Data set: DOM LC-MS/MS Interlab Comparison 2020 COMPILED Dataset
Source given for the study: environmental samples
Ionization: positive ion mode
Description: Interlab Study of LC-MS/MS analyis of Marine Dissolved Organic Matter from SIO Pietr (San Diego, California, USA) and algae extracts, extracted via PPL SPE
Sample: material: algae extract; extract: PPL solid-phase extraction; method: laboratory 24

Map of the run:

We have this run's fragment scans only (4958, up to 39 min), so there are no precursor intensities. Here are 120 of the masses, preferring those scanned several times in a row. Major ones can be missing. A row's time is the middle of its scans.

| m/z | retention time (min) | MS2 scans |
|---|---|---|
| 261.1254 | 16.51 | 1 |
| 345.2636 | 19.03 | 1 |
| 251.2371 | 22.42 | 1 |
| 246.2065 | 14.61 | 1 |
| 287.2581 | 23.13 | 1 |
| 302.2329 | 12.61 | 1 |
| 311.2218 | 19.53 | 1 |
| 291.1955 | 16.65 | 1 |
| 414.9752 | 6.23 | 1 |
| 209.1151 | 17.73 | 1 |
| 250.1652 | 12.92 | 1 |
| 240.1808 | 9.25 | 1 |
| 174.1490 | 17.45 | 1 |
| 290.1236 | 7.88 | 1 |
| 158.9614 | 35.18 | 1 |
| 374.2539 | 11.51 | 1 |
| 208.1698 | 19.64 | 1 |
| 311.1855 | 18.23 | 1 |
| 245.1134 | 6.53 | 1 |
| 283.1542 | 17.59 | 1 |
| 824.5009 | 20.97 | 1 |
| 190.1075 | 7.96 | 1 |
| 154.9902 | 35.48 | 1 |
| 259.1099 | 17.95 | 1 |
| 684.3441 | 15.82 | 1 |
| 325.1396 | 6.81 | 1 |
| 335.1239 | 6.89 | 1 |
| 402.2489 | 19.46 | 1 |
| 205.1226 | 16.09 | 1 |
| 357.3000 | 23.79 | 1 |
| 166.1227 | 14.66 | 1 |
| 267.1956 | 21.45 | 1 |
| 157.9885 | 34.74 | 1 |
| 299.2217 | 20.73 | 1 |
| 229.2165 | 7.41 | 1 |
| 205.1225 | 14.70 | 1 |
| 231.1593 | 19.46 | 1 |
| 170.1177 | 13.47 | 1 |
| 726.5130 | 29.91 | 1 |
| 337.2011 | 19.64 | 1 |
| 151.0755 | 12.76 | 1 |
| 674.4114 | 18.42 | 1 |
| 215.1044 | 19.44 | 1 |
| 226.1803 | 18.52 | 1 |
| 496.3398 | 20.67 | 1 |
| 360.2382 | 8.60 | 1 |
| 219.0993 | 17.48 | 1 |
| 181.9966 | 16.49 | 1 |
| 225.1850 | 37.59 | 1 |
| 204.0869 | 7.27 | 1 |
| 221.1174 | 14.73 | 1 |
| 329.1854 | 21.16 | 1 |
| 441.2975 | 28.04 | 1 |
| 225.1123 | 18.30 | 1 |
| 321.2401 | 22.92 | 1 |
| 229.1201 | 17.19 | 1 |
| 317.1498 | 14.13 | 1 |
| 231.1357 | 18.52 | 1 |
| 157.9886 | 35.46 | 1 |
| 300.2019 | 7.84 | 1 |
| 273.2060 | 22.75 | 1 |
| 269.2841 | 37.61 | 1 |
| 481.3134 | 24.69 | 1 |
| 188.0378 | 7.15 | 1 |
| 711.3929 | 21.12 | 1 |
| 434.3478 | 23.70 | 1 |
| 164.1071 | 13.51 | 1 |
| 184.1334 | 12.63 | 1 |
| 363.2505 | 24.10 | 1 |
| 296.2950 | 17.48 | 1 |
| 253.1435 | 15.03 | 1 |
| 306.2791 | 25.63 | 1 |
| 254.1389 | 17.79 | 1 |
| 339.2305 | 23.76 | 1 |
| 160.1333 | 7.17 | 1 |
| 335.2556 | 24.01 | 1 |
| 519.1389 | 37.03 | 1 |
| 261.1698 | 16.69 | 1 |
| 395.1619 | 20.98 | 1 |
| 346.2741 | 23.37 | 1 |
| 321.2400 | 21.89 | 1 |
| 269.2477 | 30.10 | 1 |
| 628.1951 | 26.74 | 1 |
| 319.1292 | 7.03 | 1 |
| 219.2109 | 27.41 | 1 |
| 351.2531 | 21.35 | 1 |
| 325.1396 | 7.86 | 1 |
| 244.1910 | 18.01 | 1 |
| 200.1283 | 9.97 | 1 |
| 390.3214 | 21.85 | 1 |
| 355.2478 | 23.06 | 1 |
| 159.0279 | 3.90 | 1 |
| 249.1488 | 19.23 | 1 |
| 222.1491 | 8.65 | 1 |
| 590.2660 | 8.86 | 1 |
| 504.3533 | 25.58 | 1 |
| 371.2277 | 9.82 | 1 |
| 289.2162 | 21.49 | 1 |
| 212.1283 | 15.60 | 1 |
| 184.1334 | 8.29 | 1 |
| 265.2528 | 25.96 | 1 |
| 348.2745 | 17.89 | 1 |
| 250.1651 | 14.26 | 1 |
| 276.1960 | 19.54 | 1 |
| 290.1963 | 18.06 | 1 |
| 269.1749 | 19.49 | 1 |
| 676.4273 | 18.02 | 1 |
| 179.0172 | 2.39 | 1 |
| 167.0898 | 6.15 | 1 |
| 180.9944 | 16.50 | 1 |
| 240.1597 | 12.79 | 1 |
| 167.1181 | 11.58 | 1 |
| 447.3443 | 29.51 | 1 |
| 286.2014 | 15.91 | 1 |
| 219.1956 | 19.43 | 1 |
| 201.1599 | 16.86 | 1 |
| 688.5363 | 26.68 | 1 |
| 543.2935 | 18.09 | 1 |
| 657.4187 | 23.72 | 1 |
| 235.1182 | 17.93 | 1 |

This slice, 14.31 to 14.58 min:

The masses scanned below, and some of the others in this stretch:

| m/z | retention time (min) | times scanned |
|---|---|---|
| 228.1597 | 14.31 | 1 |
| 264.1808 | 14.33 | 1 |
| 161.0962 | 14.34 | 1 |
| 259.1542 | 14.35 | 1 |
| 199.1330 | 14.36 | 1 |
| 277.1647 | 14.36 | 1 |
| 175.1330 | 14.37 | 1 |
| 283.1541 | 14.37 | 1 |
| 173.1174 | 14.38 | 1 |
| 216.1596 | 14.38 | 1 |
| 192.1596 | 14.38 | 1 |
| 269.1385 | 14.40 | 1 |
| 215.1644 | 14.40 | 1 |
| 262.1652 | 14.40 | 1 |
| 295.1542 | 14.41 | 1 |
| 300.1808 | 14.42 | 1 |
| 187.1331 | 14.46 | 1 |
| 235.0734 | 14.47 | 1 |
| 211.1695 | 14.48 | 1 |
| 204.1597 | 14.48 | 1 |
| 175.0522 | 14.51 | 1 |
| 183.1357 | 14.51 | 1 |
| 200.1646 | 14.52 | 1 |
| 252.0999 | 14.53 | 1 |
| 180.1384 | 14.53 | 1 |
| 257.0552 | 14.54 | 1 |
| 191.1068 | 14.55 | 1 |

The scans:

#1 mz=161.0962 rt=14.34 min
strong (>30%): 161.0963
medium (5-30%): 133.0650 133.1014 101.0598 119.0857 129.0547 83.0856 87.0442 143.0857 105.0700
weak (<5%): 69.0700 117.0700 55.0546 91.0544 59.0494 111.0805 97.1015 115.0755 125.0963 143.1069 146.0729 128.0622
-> Composition C11H13O+; not identified further. (p = 0.99).
Peaks: 55.0546: C4H7+ (C7H6O lost); 59.0494: C3H7O+ (C8H6 lost); 69.0700: C5H9+ (C6H4O lost); 91.0544: C7H7+ (C4H6O lost); 105.0700: C8H9+ (C3H4O lost); 111.0805: C7H11O+ (C4H2 lost); 117.0700: C9H9+ (C2H4O lost); 119.0857: C9H11+ (C2H2O lost); 133.0650: C9H9O+ (C2H4 lost); 133.1014: C10H13+ (CO lost); 143.0857: C11H11+ (H2O lost); 161.0963: C11H13O+ (precursor)
Chance of each structure for C11H14O2 [M+H-H2O]+: 6% 3-(4-ethylphenyl)propanoic Acid, CCc1ccc(CCC(=O)O)cc1; 4% Ethyl 3-phenylpropionate, CCOC(=O)CCc1ccccc1; 90% something else

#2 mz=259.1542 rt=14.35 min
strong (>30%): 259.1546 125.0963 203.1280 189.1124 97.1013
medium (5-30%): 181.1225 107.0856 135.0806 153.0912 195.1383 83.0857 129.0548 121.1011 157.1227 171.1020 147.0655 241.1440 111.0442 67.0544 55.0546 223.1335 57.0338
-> Composition C13H23O5+; not identified further. (p = 1.00).
Peaks: 55.0546: C4H7+; 57.0338: C3H5O+; 67.0544: C5H7+ (C8H16O5 lost); 83.0857: C6H11+ (C7H12O5 lost); 97.1013: C7H13+ (C6H10O5 lost); 107.0856: C8H11+ (C5H12O5 lost); 111.0442: C6H7O2+ (C7H16O3 lost); 125.0963: C8H13O+ (C5H10O4 lost); 129.0548: C6H9O3+ (C7H14O2 lost); 135.0806: C9H11O+; 147.0655: C6H11O4+ (C7H12O lost); 153.0912: C9H13O2+ (C4H10O3 lost); 157.1227: C9H17O2+ (C4H6O3 lost); 171.1020: C9H15O3+ (C4H8O2 lost); 181.1225: C11H17O2+ (C2H6O3 lost); 189.1124: C9H17O4+ (C4H6O lost); 195.1383: C12H19O2+ (CH2O2 + H2O lost); 203.1280: C10H19O4+ (C3H4O lost); 223.1335: C13H19O3+ (2 H2O lost); 241.1440: C13H21O4+ (H2O lost); 259.1546: C13H23O5+ (precursor)

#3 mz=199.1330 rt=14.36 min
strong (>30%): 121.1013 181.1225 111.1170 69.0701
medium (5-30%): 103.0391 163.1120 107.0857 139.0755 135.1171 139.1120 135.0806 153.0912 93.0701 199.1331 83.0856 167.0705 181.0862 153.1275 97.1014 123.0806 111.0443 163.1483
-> Composition C11H19O3+; not identified further. (p = 1.00).
Peaks: 69.0701: C5H9+ (C6H10O3 lost); 83.0856: C6H11+ (C5H8O3 lost); 93.0701: C7H9+ (C4H10O3 lost); 97.1014: C7H13+ (C4H6O3 lost); 103.0391: C4H7O3+ (C7H12 lost); 107.0857: C8H11+ (C3H8O3 lost); 111.0443: C6H7O2+ (C5H12O lost); 111.1170: C8H15+ (C3H4O3 lost); 123.0806: C8H11O+ (C3H8O2 lost); 135.0806: C9H11O+; 135.1171: C10H15+ (CH2O2 + H2O lost); 139.0755: C8H11O2+ (C3H8O lost); 139.1120: C9H15O+ (C2H4O2 lost); 153.0912: C9H13O2+ (C2H6O lost); 153.1275: C10H17O+ (CH2O2 lost); 163.1120: C11H15O+ (2 H2O lost); 181.1225: C11H17O2+ (H2O lost); 199.1331: C11H19O3+ (precursor)

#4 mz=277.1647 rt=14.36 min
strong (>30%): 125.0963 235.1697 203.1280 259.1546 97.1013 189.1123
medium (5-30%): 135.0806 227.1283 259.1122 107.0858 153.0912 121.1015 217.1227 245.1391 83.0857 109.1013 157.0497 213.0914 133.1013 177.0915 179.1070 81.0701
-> Likely formula C13H24O6 ([M+H]+, ion C13H25O6+). (p = 0.94).
Peaks: 81.0701: C6H9+ (C7H16O6 lost); 83.0857: C6H11+ (C7H14O6 lost); 97.1013: C7H13+ (C6H12O6 lost); 107.0858: C8H11+; 109.1013: C8H13+ (C5H12O6 lost); 125.0963: C8H13O+ (C5H12O5 lost); 133.1013: C10H13+; 135.0806: C9H11O+; 177.0915: C11H13O2+; 179.1070: C11H15O2+; 189.1123: C9H17O4+ (C4H8O2 lost); 203.1280: C10H19O4+ (C3H6O2 lost); 227.1283: C12H19O4+; 245.1391: C12H21O5+ (CH4O lost); 259.1546: C13H23O5+ (H2O lost)
Chance of each structure for C13H24O6 [M+H]+: 7% 9-O-(2,3-dihydroxypropyl) 1-O-methyl nonanedioate, COC(=O)CCCCCCCC(=O)OCC(O)CO (in silico); 93% something else

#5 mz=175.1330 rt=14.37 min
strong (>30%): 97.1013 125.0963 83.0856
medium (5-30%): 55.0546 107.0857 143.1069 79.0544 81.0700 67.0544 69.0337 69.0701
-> Likely formula C9H18O3 ([M+H]+, ion C9H19O3+). (p = 0.98).
Peaks: 55.0546: C4H7+ (C5H12O3 lost); 67.0544: C5H7+; 69.0337: C4H5O+; 69.0701: C5H9+ (C4H10O3 lost); 79.0544: C6H7+; 81.0700: C6H9+; 83.0856: C6H11+ (C3H8O3 lost); 97.1013: C7H13+ (C2H6O3 lost); 107.0857: C8H11+; 125.0963: C8H13O+; 143.1069: C8H15O2+ (CH4O lost)
Chance of each structure for C9H18O3 [M+H]+: 39% Methyl 8-hydroxyoctanoate, COC(=O)CCCCCCCO; 3% CCCCCC(O)CC(=O)OC; 58% something else

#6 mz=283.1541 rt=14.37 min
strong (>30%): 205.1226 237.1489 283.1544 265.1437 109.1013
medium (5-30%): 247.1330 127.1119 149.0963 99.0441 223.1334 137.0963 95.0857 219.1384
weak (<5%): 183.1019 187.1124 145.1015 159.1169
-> Composition C15H23O5+; not identified further. (p = 1.00).
Peaks: 95.0857: C7H11+ (C8H12O5 lost); 99.0441: C5H7O2+ (C10H16O3 lost); 109.1013: C8H13+ (C7H10O5 lost); 127.1119: C8H15O+ (C7H8O4 lost); 137.0963: C9H13O+ (C6H10O4 lost); 145.1015: C11H13+ (C4H10O5 lost); 149.0963: C10H13O+ (C5H10O4 lost); 159.1169: C12H15+ (C3H8O5 lost); 183.1019: C10H15O3+ (C5H8O2 lost); 187.1124: C13H15O+; 205.1226: C13H17O2+ (C2H6O3 lost); 219.1384: C14H19O2+ (CH2O2 + H2O lost); 223.1334: C13H19O3+ (C2H4O2 lost); 237.1489: C14H21O3+ (CH2O2 lost); 247.1330: C15H19O3+ (2 H2O lost); 265.1437: C15H21O4+ (H2O lost); 283.1544: C15H23O5+ (precursor)

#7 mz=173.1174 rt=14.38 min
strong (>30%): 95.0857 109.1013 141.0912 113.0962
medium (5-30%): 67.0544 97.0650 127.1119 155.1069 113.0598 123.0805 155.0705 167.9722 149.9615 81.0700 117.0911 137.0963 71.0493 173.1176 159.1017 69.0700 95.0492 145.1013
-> Composition C9H17O3+; not identified further. (p = 1.00).
Peaks: 67.0544: C5H7+ (C4H10O3 lost); 69.0700: C5H9+ (C4H8O3 lost); 71.0493: C4H7O+ (C5H10O2 lost); 81.0700: C6H9+ (C3H8O3 lost); 95.0492: C6H7O+; 95.0857: C7H11+ (C2H6O3 lost); 97.0650: C6H9O+ (C3H8O2 lost); 109.1013: C8H13+ (CH2O2 + H2O lost); 113.0598: C6H9O2+ (C3H8O lost); 113.0962: C7H13O+ (C2H4O2 lost); 117.0911: C6H13O2+ (C3H4O lost); 123.0805: C8H11O+; 127.1119: C8H15O+ (CH2O2 lost); 137.0963: C9H13O+ (2 H2O lost); 141.0912: C8H13O2+ (CH4O lost); 155.1069: C9H15O2+ (H2O lost); 159.1017: C8H15O3+ (CH2 lost); 173.1176: C9H17O3+ (precursor)

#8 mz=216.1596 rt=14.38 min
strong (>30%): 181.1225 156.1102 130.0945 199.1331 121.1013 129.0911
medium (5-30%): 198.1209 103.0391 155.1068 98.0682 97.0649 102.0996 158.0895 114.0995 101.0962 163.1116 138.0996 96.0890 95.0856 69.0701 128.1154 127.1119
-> Likely formula C11H18O3 ([M+NH4]+, ion C11H22NO3+). (p = 0.99).
Peaks: 69.0701: C5H9+ (C6H13NO3 lost); 95.0856: C7H11+ (C4H11NO3 lost); 97.0649: C6H9O+ (C5H13NO2 lost); 101.0962: C6H13O+ (C5H9NO2 lost); 103.0391: C4H7O3+ (C7H15N lost); 127.1119: C8H15O+ (C3H7NO2 lost); 129.0911: C7H13O2+ (C4H9NO lost); 155.1068: C9H15O2+ (C2H7NO lost); 163.1116: C11H15O+ (2 H2O + NH3 lost); 181.1225: C11H17O2+ (H2O + NH3 lost); 199.1331: C11H19O3+ (NH3 lost)

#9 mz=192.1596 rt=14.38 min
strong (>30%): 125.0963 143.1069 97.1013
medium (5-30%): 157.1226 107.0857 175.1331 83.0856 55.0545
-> Comes out with scan 5, and the two masses fit one molecule, C9H18O3, as [M+H]+ there and [M+NH4]+ here. That would make the ion C9H22NO3+.
Peaks: 55.0545: C4H7+; 83.0856: C6H11+; 97.1013: C7H13+; 107.0857: C8H11+; 125.0963: C8H13O+; 143.1069: C8H15O2+; 157.1226: C9H17O2+ (H2O + NH3 lost); 175.1331: C9H19O3+ (NH3 lost)

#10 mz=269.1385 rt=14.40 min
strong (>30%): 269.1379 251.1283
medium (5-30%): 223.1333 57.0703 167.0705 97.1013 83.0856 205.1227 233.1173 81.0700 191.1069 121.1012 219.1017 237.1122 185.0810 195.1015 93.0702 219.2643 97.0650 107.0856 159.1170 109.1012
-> Composition C14H21O5+; not identified further. (p = 0.98).
Peaks: 57.0703: C4H9+; 81.0700: C6H9+ (C8H12O5 lost); 83.0856: C6H11+ (C8H10O5 lost); 93.0702: C7H9+ (C7H12O5 lost); 97.0650: C6H9O+ (C8H12O4 lost); 97.1013: C7H13+ (C7H8O5 lost); 107.0856: C8H11+ (C6H10O5 lost); 109.1012: C8H13+ (C6H8O5 lost); 159.1170: C12H15+ (C2H6O5 lost); 167.0705: C9H11O3+ (C5H10O2 lost); 185.0810: C9H13O4+ (C5H8O lost); 191.1069: C12H15O2+ (C2H6O3 lost); 195.1015: C11H15O3+ (C3H6O2 lost); 205.1227: C13H17O2+ (CH2O2 + H2O lost); 219.1017: C13H15O3+; 223.1333: C13H19O3+ (CH2O2 lost); 233.1173: C14H17O3+ (2 H2O lost); 237.1122: C13H17O4+ (CH4O lost); 251.1283: C14H19O4+ (H2O lost); 269.1379: C14H21O5+ (precursor)

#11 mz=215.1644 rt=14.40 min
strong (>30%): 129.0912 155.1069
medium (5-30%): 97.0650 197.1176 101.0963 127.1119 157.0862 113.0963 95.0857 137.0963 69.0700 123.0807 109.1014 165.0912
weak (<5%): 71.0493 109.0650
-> Composition C12H23O3+; not identified further. May be an in-source fragment. (p = 0.94).
Peaks: 69.0700: C5H9+ (C7H14O3 lost); 71.0493: C4H7O+ (C8H16O2 lost); 95.0857: C7H11+ (C5H12O3 lost); 97.0650: C6H9O+ (C6H14O2 lost); 101.0963: C6H13O+ (C6H10O2 lost); 109.0650: C7H9O+; 109.1014: C8H13+ (C4H10O3 lost); 113.0963: C7H13O+ (C5H10O2 lost); 127.1119: C8H15O+ (C4H8O2 lost); 129.0912: C7H13O2+ (C5H10O lost); 137.0963: C9H13O+; 155.1069: C9H15O2+ (C3H8O lost); 157.0862: C8H13O3+ (C4H10 lost)

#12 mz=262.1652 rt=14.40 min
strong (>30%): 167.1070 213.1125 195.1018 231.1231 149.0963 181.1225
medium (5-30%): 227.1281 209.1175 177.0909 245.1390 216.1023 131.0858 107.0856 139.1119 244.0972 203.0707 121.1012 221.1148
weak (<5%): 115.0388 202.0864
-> Likely formula C12H20O5 ([M+NH4]+, ion C12H24NO5+). (p = 0.98).
Peaks: 107.0856: C8H11+; 115.0388: C5H7O3+ (C7H17NO2 lost); 131.0858: C10H11+; 139.1119: C9H15O+ (C3H9NO4 lost); 149.0963: C10H13O+; 167.1070: C10H15O2+; 177.0909: C11H13O2+; 181.1225: C11H17O2+; 195.1018: C11H15O3+; 209.1175: C12H17O3+ (2 H2O + NH3 lost); 213.1125: C11H17O4+; 227.1281: C12H19O4+ (H2O + NH3 lost); 231.1231: C11H19O5+ (CH5N lost); 245.1390: C12H21O5+ (NH3 lost)

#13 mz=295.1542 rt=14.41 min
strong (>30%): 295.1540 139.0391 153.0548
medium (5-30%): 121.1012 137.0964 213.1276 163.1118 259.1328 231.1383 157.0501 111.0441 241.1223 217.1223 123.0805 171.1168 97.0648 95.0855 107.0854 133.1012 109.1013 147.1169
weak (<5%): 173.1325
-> Likely formula C16H22O5 ([M+H]+, ion C16H23O5+). (p = 0.79).
Peaks: 95.0855: C7H11+; 97.0648: C6H9O+ (C10H14O4 lost); 107.0854: C8H11+ (C8H12O5 lost); 109.1013: C8H13+ (C8H10O5 lost); 111.0441: C6H7O2+ (C10H16O3 lost); 123.0805: C8H11O+ (C8H12O4 lost); 133.1012: C10H13+ (C6H10O5 lost); 137.0964: C9H13O+ (C7H10O4 lost); 139.0391: C7H7O3+ (C9H16O2 lost); 147.1169: C11H15+ (C5H8O5 lost); 153.0548: C8H9O3+ (C8H14O2 lost); 157.0501: C7H9O4+ (C9H14O lost); 163.1118: C11H15O+ (C5H8O4 lost); 171.1168: C13H15+ (C3H8O5 lost); 173.1325: C13H17+ (C3H6O5 lost); 213.1276: C15H17O+; 217.1223: C14H17O2+ (C2H6O3 lost); 231.1383: C15H19O2+ (CH2O2 + H2O lost); 241.1223: C16H17O2+ (3 H2O lost); 259.1328: C16H19O3+ (2 H2O lost); 295.1540: C16H23O5+ (precursor)

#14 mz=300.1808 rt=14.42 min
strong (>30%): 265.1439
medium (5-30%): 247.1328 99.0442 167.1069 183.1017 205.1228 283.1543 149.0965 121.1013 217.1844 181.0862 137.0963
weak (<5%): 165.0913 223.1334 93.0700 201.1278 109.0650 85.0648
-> Composition C15H26NO5+; not identified further. (p = 1.00).
Peaks: 85.0648: C5H9O+; 93.0700: C7H9+; 99.0442: C5H7O2+; 109.0650: C7H9O+ (C8H17NO4 lost); 137.0963: C9H13O+ (C6H13NO4 lost); 149.0965: C10H13O+ (C5H13NO4 lost); 165.0913: C10H13O2+ (C5H13NO3 lost); 167.1069: C10H15O2+ (C5H11NO3 lost); 181.0862: C10H13O3+ (C5H13NO2 lost); 183.1017: C10H15O3+ (C5H11NO2 lost); 201.1278: C14H17O+; 205.1228: C13H17O2+; 223.1334: C13H19O3+ (C2H7NO2 lost); 247.1328: C15H19O3+ (2 H2O + NH3 lost); 265.1439: C15H21O4+ (H2O + NH3 lost); 283.1543: C15H23O5+ (NH3 lost)

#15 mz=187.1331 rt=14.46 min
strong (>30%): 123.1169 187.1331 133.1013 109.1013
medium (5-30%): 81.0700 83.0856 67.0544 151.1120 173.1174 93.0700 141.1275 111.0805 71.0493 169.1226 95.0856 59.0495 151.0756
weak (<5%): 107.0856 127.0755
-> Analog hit: 3-hydroxy-8-undecenoic acid | CCC=CCCCCC(O)CC(=O)O | [M+H]+ | delta -14.0157 | -CH2. Formula C10H18O3, [M+H]+. Treat the relationship as a lead only.
Peaks: 59.0495: C3H7O+ (C7H12O2 lost); 67.0544: C5H7+ (C5H12O3 lost); 71.0493: C4H7O+ (C6H12O2 lost); 81.0700: C6H9+ (C4H10O3 lost); 83.0856: C6H11+ (C4H8O3 lost); 93.0700: C7H9+; 95.0856: C7H11+ (C3H8O3 lost); 107.0856: C8H11+; 109.1013: C8H13+ (C2H6O3 lost); 123.1169: C9H15+ (CH2O2 + H2O lost); 127.0755: C7H11O2+ (C3H8O lost); 133.1013: C10H13+ (3 H2O lost); 141.1275: C9H17O+ (CH2O2 lost); 151.1120: C10H15O+ (2 H2O lost); 169.1226: C10H17O2+ (H2O lost); 187.1331: C10H19O3+ (precursor)

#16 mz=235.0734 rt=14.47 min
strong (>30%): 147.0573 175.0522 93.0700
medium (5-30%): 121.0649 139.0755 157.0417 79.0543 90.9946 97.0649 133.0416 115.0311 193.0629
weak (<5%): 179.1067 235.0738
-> Composition C11H16KO3+; not identified further. Another ion of the same compound would help confirm this. (p = 0.93).
Peaks: 79.0543: C6H7+ (C5H9KO3 lost); 90.9946: C4H4K+ (C7H12O3 lost); 93.0700: C7H9+ (C4H7KO3 lost); 97.0649: C6H9O+ (C5H7KO2 lost); 121.0649: C8H9O+ (C3H7KO2 lost); 133.0416: C7H10K+ (C4H6O3 lost); 139.0755: C8H11O2+ (C3H5KO lost); 147.0573: C8H12K+ (C3H4O3 lost); 157.0417: C9H10K+ (C2H6O3 lost); 175.0522: C9H12KO+ (C2H4O2 lost); 179.1067: C11H15O2+ (HKO lost); 193.0629: C9H14KO2+ (C2H2O lost); 235.0738: C11H16KO3+ (precursor)

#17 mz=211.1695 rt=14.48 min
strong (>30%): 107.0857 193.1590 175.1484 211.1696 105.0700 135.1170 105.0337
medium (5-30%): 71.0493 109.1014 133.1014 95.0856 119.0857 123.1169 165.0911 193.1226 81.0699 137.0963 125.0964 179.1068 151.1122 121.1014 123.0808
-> Likely formula C13H22O2 ([M+H]+, ion C13H23O2+). (p = 0.89).
Peaks: 71.0493: C4H7O+ (C9H16O lost); 81.0699: C6H9+ (C7H14O2 lost); 95.0856: C7H11+ (C6H12O2 lost); 105.0700: C8H9+; 107.0857: C8H11+ (C5H12O2 lost); 109.1014: C8H13+ (C5H10O2 lost); 123.0808: C8H11O+ (C5H12O lost); 123.1169: C9H15+ (C4H8O2 lost); 125.0964: C8H13O+ (C5H10O lost); 133.1014: C10H13+; 135.1170: C10H15+ (C3H8O2 lost); 137.0963: C9H13O+ (C4H10O lost); 151.1122: C10H15O+ (C3H8O lost); 175.1484: C13H19+ (2 H2O lost); 193.1590: C13H21O+ (H2O lost); 211.1696: C13H23O2+ (precursor)
Chance of each structure for C13H22O2 [M+H]+: 9% CC(=O)CCC=C(C)CCC(=O)C(C)C (in silico); 7% C=C1CCC(O)C(C)(C)C1CCC(C)=O; 4% 4-(4-hydroxy-2,6,6-trimethylcyclohexen-1-yl)butan-2-one, CC(=O)CCC1=C(C)CC(O)CC1(C)C; 80% something else

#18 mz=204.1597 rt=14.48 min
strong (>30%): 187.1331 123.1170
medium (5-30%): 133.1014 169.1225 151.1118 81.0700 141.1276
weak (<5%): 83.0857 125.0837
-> Composition C10H22NO3+; not identified further. (p = 1.00).
Peaks: 81.0700: C6H9+; 83.0857: C6H11+ (C4H11NO3 lost); 123.1170: C9H15+; 133.1014: C10H13+; 141.1276: C9H17O+ (CH5NO2 lost); 151.1118: C10H15O+ (2 H2O + NH3 lost); 169.1225: C10H17O2+ (H2O + NH3 lost); 187.1331: C10H19O3+ (NH3 lost)

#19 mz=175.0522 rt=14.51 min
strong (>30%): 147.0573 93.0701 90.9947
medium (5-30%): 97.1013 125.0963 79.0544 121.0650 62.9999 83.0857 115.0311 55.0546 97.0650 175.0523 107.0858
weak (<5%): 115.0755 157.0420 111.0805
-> Composition C8H12ClO2+; not identified further. (p = 0.99).
Peaks: 55.0546: C4H7+ (C4H5ClO2 lost); 62.9999: C2H4Cl+ (C6H8O2 lost); 79.0544: C6H7+ (C2H5ClO2 lost); 83.0857: C6H11+ (C2HClO2 lost); 90.9947: C3H4ClO+ (C5H8O lost); 93.0701: C7H9+ (CH3ClO2 lost); 97.0650: C6H9O+ (C2H3ClO lost); 107.0858: C8H11+ (HClO2 lost); 111.0805: C7H11O+ (CHClO lost); 115.0311: C6H8Cl+ (C2H4O2 lost); 115.0755: C6H11O2+ (C2HCl lost); 121.0650: C8H9O+; 147.0573: C7H12ClO+ (CO lost); 157.0420: C8H10ClO+ (H2O lost); 175.0523: C8H12ClO2+ (precursor)

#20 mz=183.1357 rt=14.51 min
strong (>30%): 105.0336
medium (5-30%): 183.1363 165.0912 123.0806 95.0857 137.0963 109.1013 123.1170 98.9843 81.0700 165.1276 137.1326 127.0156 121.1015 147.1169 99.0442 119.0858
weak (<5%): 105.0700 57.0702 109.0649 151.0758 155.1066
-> Composition C9H20NaO2+; not identified further. Another ion of the same compound would help confirm this.

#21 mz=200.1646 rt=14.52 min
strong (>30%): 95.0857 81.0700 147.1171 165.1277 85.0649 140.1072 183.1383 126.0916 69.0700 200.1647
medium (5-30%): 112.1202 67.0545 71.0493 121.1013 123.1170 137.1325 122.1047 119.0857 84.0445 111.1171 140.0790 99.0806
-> Composition C11H22NO2+; not identified further. (p = 0.98).
Peaks: 67.0545: C5H7+ (C6H15NO2 lost); 69.0700: C5H9+ (C6H13NO2 lost); 71.0493: C4H7O+ (C7H15NO lost); 81.0700: C6H9+ (C5H13NO2 lost); 84.0445: C4H6NO+ (C7H16O lost); 85.0649: C5H9O+ (C6H13NO lost); 95.0857: C7H11+ (C4H11NO2 lost); 99.0806: C6H11O+ (C5H11NO lost); 111.1171: C8H15+ (C3H7NO2 lost); 119.0857: C9H11+; 123.1170: C9H15+ (C2H7NO2 lost); 126.0916: C7H12NO+ (C4H10O lost); 137.1325: C10H17+ (CH5NO2 lost); 140.1072: C8H14NO+ (C3H8O lost); 147.1171: C11H15+ (2 H2O + NH3 lost); 165.1277: C11H17O+ (H2O + NH3 lost); 183.1383: C11H19O2+ (NH3 lost); 200.1647: C11H22NO2+ (precursor)

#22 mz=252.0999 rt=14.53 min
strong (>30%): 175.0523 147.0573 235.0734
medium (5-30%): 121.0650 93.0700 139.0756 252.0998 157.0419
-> Likely formula C10H15ClO4 ([M+NH4]+, ion C10H19ClNO4+). (p = 0.96).
Peaks: 93.0700: C7H9+; 121.0650: C8H9O+; 139.0756: C8H11O2+; 147.0573: C7H12ClO+ (C3H7NO3 lost); 157.0419: C8H10ClO+; 175.0523: C8H12ClO2+ (C2H7NO2 lost); 235.0734: C10H16ClO4+ (NH3 lost); 252.0998: C10H19ClNO4+ (precursor)

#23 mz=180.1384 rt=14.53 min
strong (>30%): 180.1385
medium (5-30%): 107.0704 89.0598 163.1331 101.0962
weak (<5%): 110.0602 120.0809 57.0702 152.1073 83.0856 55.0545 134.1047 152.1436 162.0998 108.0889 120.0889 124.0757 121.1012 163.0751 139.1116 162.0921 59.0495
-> Best ion formula, uncertain: C11H18NO+.

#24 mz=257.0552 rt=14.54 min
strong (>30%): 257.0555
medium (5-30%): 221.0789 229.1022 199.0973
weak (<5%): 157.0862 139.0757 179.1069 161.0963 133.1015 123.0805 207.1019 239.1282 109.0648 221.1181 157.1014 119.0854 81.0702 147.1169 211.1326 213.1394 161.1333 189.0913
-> Appears at about the same time as scan 22, and the two masses fit one molecule, C10H15ClO4, as [M+NH4]+ there and [M+Na]+ here. So this ion is probably C10H15ClNaO4+.
Peaks: 81.0702: C6H9+ (C4H6ClNaO4 lost); 109.0648: C7H9O+ (C3H6ClNaO3 lost); 119.0854: C9H11+; 123.0805: C8H11O+ (C2H4ClNaO3 lost); 139.0757: C8H11O2+ (C2H4ClNaO2 lost); 157.0862: C8H13O3+ (C2H2ClNaO lost); 199.0973: C10H15O4+ (ClNa lost); 221.0789: C10H14NaO4+ (HCl lost); 257.0555: C10H15ClNaO4+ (precursor)

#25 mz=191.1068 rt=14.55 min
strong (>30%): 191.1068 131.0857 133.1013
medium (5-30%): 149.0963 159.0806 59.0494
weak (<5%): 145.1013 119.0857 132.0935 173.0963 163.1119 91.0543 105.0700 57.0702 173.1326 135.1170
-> Composition C12H15O2+; not identified further. (p = 1.00).
Peaks: 57.0702: C4H9+ (C8H6O2 lost); 59.0494: C3H7O+ (C9H8O lost); 91.0543: C7H7+ (C5H8O2 lost); 105.0700: C8H9+ (C4H6O2 lost); 119.0857: C9H11+ (C3H4O2 lost); 131.0857: C10H11+ (C2H4O2 lost); 133.1013: C10H13+ (C2H2O2 lost); 135.1170: C10H15+ (C2O2 lost); 145.1013: C11H13+ (CH2O2 lost); 149.0963: C10H13O+ (C2H2O lost); 159.0806: C11H11O+ (CH4O lost); 163.1119: C11H15O+ (CO lost); 173.0963: C12H13O+ (H2O lost); 191.1068: C12H15O2+ (precursor)

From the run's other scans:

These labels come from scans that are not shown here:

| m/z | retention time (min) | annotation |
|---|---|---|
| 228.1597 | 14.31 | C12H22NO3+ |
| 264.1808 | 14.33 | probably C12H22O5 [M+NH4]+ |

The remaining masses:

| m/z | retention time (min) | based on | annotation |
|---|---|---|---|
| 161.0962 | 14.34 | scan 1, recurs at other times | C11H13O+ (perhaps background, or a peak's tail) |
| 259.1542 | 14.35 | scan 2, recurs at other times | C13H23O5+ (perhaps background, or a peak's tail) |
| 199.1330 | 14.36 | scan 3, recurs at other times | C11H19O3+ (perhaps background, or a peak's tail) |
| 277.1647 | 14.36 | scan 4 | probably C13H24O6 [M+H]+ |
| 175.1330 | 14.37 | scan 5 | probably C9H18O3 [M+H]+ |
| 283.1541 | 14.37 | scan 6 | C15H23O5+ |
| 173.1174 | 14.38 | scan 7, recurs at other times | C9H17O3+ (perhaps background, or a peak's tail) |
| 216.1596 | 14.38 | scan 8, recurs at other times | probably C11H18O3 [M+NH4]+ (perhaps background, or a peak's tail) |
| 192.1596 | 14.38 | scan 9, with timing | probably [M+NH4]+ of the molecule that gives 175.1330 (C9H18O3) |
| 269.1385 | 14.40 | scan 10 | C14H21O5+ |
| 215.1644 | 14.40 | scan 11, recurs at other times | C12H23O3+ (perhaps background, or a peak's tail) |
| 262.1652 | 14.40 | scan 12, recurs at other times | probably C12H20O5 [M+NH4]+ (perhaps background, or a peak's tail) |
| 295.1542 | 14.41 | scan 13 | probably C16H22O5 [M+H]+ |
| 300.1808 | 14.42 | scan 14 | C15H26NO5+ |
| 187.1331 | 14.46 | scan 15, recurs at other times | probably C10H18O3 [M+H]+ (perhaps background, or a peak's tail) |
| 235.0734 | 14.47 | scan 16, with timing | probably C11H16KO3+, though it may just be [M+H]+ of the molecule that gives 252.0999 (C10H15ClO4) |
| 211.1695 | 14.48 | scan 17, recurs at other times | probably C13H22O2 [M+H]+ (perhaps background, or a peak's tail) |
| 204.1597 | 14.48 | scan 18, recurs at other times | C10H22NO3+ (perhaps background, or a peak's tail) |
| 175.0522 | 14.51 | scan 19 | C8H12ClO2+ |
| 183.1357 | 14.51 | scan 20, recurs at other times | probably C9H20NaO2+ (perhaps background, or a peak's tail) |
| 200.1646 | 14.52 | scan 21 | C11H22NO2+ |
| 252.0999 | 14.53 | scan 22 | probably C10H15ClO4 [M+NH4]+ |
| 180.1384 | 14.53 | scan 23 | tentatively C11H18NO+ |
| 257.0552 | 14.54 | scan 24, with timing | probably [M+Na]+ of the molecule that gives 252.0999 (C10H15ClO4) |
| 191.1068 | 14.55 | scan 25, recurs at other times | C12H15O2+ (perhaps background, or a peak's tail) |

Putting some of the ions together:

- At 14.37 min, 2 masses probably come from one molecule, C9H18O3: 175.1330 [M+H]+ and 192.1596 [M+NH4]+.
- At 14.53 min, 2 masses probably come from one molecule, C10H15ClO4: 252.0999 [M+NH4]+ and 257.0552 [M+Na]+.